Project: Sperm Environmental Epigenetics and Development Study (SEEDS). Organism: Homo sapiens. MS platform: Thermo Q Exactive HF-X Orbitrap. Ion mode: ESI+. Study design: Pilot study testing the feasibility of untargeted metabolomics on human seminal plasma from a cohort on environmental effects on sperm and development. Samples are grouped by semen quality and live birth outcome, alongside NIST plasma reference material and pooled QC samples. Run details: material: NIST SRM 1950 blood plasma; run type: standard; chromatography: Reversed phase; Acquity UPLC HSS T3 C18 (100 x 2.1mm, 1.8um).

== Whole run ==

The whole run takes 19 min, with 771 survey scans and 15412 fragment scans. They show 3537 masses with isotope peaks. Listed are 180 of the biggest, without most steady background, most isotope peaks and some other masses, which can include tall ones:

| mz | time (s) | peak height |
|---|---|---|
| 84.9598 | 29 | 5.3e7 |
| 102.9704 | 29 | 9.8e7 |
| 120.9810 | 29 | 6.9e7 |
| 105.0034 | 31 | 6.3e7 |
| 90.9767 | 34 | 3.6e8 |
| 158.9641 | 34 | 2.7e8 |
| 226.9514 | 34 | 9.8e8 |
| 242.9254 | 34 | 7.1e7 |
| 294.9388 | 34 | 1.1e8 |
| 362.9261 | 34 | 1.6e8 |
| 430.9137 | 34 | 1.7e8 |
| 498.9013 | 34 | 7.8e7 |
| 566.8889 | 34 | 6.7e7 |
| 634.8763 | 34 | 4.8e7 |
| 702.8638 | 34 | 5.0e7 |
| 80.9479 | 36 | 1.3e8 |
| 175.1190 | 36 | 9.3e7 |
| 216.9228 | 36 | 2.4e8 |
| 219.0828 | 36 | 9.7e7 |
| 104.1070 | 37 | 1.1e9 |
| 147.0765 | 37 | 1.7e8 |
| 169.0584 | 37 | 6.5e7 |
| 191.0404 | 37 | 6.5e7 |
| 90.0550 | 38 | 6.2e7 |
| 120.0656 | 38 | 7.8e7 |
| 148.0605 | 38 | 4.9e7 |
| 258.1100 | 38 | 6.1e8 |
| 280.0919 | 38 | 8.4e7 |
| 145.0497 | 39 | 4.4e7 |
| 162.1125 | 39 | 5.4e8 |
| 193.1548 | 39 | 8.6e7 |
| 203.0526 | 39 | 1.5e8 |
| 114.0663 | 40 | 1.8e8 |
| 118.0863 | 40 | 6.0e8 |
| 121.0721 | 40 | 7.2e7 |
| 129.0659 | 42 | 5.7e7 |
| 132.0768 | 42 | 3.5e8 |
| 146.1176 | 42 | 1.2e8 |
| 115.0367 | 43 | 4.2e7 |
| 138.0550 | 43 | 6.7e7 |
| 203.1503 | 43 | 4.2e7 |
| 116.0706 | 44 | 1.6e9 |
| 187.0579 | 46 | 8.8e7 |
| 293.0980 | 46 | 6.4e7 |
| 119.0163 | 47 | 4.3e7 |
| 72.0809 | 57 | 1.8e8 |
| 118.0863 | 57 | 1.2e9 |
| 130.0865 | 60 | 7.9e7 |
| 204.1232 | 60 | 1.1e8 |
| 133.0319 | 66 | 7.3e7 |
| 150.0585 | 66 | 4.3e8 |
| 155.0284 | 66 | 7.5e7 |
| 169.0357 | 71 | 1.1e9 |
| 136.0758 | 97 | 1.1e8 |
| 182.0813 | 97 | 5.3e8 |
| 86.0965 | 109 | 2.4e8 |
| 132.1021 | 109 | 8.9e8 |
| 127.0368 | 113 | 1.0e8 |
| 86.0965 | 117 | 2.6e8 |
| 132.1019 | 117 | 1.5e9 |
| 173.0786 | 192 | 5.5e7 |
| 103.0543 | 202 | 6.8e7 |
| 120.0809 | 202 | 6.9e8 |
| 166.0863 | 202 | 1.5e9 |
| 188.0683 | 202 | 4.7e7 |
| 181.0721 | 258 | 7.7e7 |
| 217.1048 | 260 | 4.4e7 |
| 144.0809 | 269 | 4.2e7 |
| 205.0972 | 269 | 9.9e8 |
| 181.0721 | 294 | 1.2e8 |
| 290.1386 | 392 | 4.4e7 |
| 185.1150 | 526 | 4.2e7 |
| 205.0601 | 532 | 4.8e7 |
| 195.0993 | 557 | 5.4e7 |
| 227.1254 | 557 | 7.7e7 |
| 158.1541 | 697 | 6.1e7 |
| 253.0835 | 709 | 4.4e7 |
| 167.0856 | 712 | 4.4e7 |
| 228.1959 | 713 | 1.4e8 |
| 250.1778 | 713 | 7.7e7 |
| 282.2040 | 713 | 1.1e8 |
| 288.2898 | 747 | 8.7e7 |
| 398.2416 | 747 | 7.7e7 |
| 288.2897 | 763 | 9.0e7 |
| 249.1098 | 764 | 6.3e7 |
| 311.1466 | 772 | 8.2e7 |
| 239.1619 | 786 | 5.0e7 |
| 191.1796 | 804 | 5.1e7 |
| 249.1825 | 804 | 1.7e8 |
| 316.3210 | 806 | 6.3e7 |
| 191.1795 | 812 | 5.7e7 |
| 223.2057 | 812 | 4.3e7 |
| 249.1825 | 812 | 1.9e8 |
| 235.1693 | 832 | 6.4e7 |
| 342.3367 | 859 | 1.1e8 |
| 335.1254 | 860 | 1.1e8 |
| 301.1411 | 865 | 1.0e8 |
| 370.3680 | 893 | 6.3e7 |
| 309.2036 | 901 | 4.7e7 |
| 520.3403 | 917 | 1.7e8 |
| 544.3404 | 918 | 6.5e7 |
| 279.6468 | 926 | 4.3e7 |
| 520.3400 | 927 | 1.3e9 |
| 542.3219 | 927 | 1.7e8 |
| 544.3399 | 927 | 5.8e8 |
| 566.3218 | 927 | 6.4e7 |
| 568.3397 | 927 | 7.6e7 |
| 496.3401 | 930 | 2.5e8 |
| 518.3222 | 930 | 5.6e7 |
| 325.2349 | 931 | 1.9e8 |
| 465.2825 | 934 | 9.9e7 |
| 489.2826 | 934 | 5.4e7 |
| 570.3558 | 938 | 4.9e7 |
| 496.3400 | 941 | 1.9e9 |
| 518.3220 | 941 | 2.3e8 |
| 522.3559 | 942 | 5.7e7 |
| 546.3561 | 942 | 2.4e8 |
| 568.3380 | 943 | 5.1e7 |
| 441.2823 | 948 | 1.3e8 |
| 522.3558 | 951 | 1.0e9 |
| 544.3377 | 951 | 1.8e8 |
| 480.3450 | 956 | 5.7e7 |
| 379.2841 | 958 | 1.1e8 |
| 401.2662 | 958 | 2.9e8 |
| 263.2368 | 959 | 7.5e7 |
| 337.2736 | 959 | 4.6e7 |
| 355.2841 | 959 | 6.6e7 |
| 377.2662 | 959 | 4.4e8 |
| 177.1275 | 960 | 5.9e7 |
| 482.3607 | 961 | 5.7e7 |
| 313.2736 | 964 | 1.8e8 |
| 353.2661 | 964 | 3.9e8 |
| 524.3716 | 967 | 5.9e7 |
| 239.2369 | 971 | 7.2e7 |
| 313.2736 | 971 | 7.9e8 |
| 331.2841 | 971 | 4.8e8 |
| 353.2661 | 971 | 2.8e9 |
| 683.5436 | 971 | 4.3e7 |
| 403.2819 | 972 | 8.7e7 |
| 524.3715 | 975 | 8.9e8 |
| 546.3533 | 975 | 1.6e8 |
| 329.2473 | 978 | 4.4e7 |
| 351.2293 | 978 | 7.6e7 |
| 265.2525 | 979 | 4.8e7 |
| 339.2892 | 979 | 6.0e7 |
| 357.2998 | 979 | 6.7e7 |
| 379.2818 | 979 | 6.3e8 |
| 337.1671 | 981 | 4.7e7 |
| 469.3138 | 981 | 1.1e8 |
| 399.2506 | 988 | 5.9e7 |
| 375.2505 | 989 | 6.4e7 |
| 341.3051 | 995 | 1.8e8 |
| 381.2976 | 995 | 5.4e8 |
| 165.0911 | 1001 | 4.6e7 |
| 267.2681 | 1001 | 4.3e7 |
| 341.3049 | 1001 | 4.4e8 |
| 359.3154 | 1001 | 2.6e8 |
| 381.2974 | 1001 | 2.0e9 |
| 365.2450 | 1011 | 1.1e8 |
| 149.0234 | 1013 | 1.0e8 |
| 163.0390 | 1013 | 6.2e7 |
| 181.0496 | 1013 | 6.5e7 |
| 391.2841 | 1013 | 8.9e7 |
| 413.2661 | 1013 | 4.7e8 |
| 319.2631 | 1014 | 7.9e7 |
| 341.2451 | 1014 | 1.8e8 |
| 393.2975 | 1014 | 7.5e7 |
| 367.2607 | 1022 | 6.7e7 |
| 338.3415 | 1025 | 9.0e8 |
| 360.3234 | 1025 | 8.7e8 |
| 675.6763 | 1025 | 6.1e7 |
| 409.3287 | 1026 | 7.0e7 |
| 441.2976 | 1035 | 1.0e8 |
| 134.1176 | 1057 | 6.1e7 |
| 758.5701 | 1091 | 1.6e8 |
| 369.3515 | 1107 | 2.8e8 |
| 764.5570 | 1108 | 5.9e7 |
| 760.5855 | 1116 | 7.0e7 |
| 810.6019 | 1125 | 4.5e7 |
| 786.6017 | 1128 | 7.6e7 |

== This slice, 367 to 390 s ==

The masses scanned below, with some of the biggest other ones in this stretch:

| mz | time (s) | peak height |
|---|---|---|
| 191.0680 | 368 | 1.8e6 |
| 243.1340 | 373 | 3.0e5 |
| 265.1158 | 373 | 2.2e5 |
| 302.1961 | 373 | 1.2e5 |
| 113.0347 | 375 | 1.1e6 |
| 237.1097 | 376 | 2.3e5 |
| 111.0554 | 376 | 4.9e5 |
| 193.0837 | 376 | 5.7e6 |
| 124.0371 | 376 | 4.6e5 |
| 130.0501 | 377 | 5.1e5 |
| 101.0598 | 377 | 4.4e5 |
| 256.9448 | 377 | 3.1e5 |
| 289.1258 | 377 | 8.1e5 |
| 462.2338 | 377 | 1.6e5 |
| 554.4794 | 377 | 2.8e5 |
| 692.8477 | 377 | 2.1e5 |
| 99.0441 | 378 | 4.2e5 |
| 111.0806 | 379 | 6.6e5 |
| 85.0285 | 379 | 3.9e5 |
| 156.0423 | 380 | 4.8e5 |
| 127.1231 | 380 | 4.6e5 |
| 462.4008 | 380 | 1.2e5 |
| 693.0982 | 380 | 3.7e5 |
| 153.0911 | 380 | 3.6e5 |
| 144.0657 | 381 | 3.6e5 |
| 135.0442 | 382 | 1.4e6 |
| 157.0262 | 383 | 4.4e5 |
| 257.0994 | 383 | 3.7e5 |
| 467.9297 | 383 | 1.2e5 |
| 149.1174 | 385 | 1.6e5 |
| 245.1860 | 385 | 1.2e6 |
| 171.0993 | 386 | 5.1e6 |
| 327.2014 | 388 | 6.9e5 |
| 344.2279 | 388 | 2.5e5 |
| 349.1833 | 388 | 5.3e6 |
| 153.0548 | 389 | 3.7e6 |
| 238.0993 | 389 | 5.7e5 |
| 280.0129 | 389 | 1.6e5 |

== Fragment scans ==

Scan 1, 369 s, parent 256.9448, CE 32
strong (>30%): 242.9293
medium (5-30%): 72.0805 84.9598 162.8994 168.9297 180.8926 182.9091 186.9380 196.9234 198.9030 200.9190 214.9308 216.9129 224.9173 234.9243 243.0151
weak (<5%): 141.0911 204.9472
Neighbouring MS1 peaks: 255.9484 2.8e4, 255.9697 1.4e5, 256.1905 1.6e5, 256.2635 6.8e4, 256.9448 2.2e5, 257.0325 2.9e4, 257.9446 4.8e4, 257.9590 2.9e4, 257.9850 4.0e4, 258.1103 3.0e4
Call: Reads as inorganic or metal-containing ion. Confidence 0.80.

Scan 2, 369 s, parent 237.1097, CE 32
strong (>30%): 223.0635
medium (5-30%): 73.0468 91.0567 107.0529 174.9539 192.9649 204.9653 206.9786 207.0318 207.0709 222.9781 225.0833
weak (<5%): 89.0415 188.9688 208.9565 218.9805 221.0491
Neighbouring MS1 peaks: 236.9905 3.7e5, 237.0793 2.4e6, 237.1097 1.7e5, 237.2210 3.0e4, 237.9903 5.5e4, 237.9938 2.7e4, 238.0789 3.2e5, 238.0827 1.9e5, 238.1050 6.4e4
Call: Reads as siloxane background ion. Confidence 0.95. The spectrum may be mixed.

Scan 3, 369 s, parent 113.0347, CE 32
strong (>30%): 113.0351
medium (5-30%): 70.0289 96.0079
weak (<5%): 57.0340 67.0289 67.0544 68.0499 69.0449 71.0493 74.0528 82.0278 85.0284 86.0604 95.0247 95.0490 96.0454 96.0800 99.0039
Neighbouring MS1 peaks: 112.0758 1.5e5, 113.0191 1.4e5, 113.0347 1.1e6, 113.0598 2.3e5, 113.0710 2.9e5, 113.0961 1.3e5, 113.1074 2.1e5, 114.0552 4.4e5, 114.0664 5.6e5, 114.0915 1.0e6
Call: [M+H]+ of C4H4N2O2; best candidate, uncertain: Uracil, O=c1cc[nH]c(=O)[nH]1. Confidence 0.66. The spectrum may be mixed.
Possible structures for C4H4N2O2 [M+H]+ (probability):
Uracil, O=c1cc[nH]c(=O)[nH]1, p=0.66
none of these, p=0.34
Peak formulas, by exact mass:
57.0340: C3H5O+ loss of CN2O
67.0289: C3H3N2+ loss of CH2O2
69.0449: C3H5N2+ loss of CO2
70.0289: C3H4NO+ loss of HNCO
95.0247: C4H3N2O+ loss of H2O
96.0079: C4H2NO2+ loss of NH3
113.0351: C4H5N2O2+ precursor

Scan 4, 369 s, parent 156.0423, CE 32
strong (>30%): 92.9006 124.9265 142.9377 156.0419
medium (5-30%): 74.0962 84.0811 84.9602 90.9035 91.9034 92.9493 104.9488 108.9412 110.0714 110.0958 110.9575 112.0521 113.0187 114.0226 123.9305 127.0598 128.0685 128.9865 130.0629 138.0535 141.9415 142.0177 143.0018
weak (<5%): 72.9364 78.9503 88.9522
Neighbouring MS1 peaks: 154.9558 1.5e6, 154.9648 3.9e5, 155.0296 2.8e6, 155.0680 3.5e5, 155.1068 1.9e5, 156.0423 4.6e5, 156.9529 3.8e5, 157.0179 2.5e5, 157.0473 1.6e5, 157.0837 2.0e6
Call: Unassigned. The spectrum may be mixed.

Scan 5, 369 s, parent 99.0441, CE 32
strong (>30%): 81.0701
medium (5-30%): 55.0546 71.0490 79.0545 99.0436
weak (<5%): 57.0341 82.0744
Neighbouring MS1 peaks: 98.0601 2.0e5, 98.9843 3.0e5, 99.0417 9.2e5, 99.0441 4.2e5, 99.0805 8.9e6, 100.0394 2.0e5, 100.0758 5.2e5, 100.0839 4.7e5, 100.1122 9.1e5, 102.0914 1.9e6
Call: Tentative composition C5H7O2+. A better scan would help confirm this. The spectrum may be mixed.

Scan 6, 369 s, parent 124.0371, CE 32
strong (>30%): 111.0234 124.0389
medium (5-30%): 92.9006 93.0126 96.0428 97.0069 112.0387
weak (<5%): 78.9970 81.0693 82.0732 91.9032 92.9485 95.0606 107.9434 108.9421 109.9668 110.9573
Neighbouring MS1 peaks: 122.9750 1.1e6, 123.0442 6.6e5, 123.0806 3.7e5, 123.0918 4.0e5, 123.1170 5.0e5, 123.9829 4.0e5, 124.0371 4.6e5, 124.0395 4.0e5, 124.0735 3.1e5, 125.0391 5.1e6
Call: Losses from the precursor: CO to 96.0428. The spectrum may be mixed.

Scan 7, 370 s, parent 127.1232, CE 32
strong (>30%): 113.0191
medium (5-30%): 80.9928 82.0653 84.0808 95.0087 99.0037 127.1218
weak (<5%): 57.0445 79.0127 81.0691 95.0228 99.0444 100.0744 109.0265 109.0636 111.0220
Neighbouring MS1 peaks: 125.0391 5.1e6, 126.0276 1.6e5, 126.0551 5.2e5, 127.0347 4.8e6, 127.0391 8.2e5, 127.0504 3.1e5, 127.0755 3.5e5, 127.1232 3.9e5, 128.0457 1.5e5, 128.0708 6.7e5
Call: Small ions: 84.0808 C5H10N+, 82.0653 C5H8N+. The spectrum may be mixed.

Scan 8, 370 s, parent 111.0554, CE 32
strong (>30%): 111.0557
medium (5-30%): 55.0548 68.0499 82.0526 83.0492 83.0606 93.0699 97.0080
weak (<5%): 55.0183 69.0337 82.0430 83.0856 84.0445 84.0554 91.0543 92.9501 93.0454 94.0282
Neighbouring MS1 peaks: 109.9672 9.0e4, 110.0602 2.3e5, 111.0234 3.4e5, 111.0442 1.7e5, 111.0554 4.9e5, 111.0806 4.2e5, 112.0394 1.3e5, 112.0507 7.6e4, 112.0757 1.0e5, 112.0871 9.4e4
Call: C5H7N2O+; most likely C5H6N2O as [M+H]+. No structure assigned. Confidence 0.80. The spectrum may be mixed.
Possible structures for C5H6N2O [M+H]+ (probability):
Imidazole-4-acetaldehyde, O=CCc1c[nH]cn1, p=0.44
none of these, p=0.56
Peak formulas, by exact mass:
55.0183: C3H3O+ loss of C2H4N2
55.0548: C4H7+ loss of CN2O
68.0499: C4H6N+ loss of HNCO
69.0337: C4H5O+ loss of CH2N2
83.0606: C4H7N2+ loss of CO
84.0445: C4H6NO+ loss of HCN
93.0454: C5H5N2+ loss of H2O
94.0282: C5H4NO+ loss of NH3
111.0557: C5H7N2O+ precursor

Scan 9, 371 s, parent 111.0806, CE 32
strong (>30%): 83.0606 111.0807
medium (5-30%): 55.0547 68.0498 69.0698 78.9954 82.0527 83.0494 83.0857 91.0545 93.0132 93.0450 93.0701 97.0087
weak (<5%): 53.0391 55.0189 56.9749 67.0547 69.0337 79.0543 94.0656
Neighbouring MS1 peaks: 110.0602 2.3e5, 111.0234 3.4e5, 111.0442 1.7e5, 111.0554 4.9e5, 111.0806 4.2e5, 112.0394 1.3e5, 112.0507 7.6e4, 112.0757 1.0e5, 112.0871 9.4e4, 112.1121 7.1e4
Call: Tentative composition C7H11O+. The spectrum may be mixed.

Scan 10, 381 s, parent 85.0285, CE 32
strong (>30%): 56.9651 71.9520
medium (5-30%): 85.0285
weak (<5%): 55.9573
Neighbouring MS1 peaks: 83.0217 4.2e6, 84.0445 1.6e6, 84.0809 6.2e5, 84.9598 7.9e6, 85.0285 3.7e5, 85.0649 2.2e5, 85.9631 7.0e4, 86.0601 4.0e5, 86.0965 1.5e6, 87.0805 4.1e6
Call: The ion is C4H5O2+. Another ion of the same compound would help confirm this. The spectrum may be mixed.

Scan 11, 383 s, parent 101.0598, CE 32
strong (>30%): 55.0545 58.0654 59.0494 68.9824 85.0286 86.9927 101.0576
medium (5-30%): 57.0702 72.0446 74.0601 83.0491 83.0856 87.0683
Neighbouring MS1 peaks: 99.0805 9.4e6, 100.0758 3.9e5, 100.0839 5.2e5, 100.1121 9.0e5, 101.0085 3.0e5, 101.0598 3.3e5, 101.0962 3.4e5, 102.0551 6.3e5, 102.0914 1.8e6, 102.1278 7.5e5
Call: The ion is C5H9O2+. The spectrum may be mixed.

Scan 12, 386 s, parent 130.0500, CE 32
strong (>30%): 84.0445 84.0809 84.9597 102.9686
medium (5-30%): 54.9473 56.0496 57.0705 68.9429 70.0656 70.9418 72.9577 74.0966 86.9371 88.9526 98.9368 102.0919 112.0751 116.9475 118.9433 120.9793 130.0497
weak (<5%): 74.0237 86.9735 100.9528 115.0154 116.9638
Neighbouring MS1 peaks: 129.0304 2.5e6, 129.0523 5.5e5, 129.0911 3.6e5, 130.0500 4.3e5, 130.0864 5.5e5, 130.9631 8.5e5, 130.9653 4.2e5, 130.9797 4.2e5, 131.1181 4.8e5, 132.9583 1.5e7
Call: The ion is C5H8NO3+. The spectrum may be mixed.

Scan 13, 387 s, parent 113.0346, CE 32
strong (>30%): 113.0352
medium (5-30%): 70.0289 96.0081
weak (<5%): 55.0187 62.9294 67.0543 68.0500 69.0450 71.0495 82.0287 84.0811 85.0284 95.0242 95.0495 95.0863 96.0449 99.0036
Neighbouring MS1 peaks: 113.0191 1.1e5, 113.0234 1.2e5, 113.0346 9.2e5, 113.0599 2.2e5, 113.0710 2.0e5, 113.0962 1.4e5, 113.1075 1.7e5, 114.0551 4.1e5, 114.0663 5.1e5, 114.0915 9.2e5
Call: [M+H]+ of C4H4N2O2; best candidate, uncertain: Uracil, O=c1cc[nH]c(=O)[nH]1. Confidence 0.65. The spectrum may be mixed.
Possible structures for C4H4N2O2 [M+H]+ (probability):
Uracil, O=c1cc[nH]c(=O)[nH]1, p=0.65
none of these, p=0.35
Peak formulas, by exact mass:
55.0187: C3H3O+ loss of CH2N2O
69.0450: C3H5N2+ loss of CO2
70.0289: C3H4NO+ loss of HNCO
95.0242: C4H3N2O+ loss of H2O
96.0081: C4H2NO2+ loss of NH3
113.0352: C4H5N2O2+ precursor

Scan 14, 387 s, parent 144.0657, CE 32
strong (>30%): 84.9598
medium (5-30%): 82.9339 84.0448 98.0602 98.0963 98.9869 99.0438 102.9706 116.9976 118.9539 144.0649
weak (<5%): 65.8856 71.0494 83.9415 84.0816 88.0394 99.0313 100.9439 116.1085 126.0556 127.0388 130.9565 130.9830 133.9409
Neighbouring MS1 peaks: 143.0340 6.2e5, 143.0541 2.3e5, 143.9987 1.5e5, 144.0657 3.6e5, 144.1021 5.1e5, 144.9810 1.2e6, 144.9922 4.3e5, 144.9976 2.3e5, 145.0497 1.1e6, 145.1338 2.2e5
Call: Tentative composition C6H10NO3+. This spectrum alone may not be enough to confirm it. Some main peaks are unassigned, so the spectrum may be mixed. The spectrum may be mixed.

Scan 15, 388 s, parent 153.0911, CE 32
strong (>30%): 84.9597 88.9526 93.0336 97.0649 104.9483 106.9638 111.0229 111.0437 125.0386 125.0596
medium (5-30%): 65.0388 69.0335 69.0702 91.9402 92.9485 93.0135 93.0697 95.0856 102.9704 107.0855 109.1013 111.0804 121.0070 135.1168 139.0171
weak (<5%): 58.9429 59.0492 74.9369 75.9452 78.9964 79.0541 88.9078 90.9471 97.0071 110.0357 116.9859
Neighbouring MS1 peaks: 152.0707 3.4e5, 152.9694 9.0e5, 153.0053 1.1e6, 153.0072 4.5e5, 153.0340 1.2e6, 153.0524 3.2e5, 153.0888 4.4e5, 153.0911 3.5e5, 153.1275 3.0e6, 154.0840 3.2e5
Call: C9H13O2+; most likely C9H12O2 as [M+H]+. No structure assigned. Some main peaks are unassigned, so the spectrum may be mixed. The spectrum may be mixed.

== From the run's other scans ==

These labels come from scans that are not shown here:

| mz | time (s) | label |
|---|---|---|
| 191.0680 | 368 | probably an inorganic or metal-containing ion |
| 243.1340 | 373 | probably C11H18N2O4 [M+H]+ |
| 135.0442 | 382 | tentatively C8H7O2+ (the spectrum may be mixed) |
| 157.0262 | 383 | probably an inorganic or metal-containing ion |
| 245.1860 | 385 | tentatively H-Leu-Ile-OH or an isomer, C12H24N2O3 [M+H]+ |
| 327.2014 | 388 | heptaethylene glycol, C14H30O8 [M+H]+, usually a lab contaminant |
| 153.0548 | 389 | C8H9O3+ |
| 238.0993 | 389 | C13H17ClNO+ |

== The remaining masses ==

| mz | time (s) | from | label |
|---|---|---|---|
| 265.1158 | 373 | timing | probably [M+Na]+ of the molecule that gives 243.1340 (C11H18N2O4) |
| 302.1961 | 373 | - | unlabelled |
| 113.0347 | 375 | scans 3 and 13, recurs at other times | tentatively Uracil, C4H4N2O2 [M+H]+ (the spectrum may be mixed) (perhaps background, or a peak's tail) |
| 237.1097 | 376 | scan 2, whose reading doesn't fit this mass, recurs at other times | unlabelled (perhaps background, or a peak's tail) |
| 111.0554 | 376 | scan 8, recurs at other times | probably C5H6N2O [M+H]+ (the spectrum may be mixed) (perhaps background, or a peak's tail) |
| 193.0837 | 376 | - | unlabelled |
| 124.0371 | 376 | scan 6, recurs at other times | unlabelled (perhaps background, or a peak's tail) |
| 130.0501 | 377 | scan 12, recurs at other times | probably C5H8NO3+ (the spectrum may be mixed) (perhaps background, or a peak's tail) |
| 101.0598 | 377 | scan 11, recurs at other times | probably C5H9O2+ (the spectrum may be mixed) (perhaps background, or a peak's tail) |
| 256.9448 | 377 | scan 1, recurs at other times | probably an inorganic or metal-containing ion (perhaps background, or a peak's tail) |
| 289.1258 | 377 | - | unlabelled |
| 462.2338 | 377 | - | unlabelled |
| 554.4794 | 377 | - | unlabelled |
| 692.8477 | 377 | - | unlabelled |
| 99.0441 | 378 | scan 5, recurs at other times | tentatively C5H7O2+ (the spectrum may be mixed) (perhaps background, or a peak's tail) |
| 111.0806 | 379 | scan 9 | tentatively C7H11O+ (the spectrum may be mixed) |
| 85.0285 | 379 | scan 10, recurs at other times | probably C4H5O2+ (the spectrum may be mixed) (perhaps background, or a peak's tail) |
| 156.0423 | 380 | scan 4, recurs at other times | unlabelled (perhaps background, or a peak's tail) |
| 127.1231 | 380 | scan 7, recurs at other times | unlabelled (perhaps background, or a peak's tail) |
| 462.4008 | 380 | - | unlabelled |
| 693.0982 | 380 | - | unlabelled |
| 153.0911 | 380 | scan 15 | probably C9H12O2 [M+H]+ (the spectrum may be mixed) |
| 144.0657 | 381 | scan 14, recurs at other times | tentatively C6H10NO3+ (the spectrum may be mixed) (perhaps background, or a peak's tail) |
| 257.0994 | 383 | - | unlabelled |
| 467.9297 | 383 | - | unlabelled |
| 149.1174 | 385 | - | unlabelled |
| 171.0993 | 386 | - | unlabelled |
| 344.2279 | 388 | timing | probably [M+NH4]+ of the molecule that gives 327.2014 (heptaethylene glycol), usually a lab contaminant |
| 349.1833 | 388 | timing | probably [M+Na]+ of the molecule that gives 327.2014 (heptaethylene glycol), usually a lab contaminant |
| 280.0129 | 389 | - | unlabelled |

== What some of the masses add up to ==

- At 373 s, 2 masses probably come from one molecule, C11H18N2O4: 243.1340 [M+H]+ and 265.1158 [M+Na]+.
- At 388 s, 3 masses probably come from one molecule, heptaethylene glycol (C14H30O8), usually a lab contaminant: 327.2014 [M+H]+, 349.1833 [M+Na]+ and 344.2279 [M+NH4]+.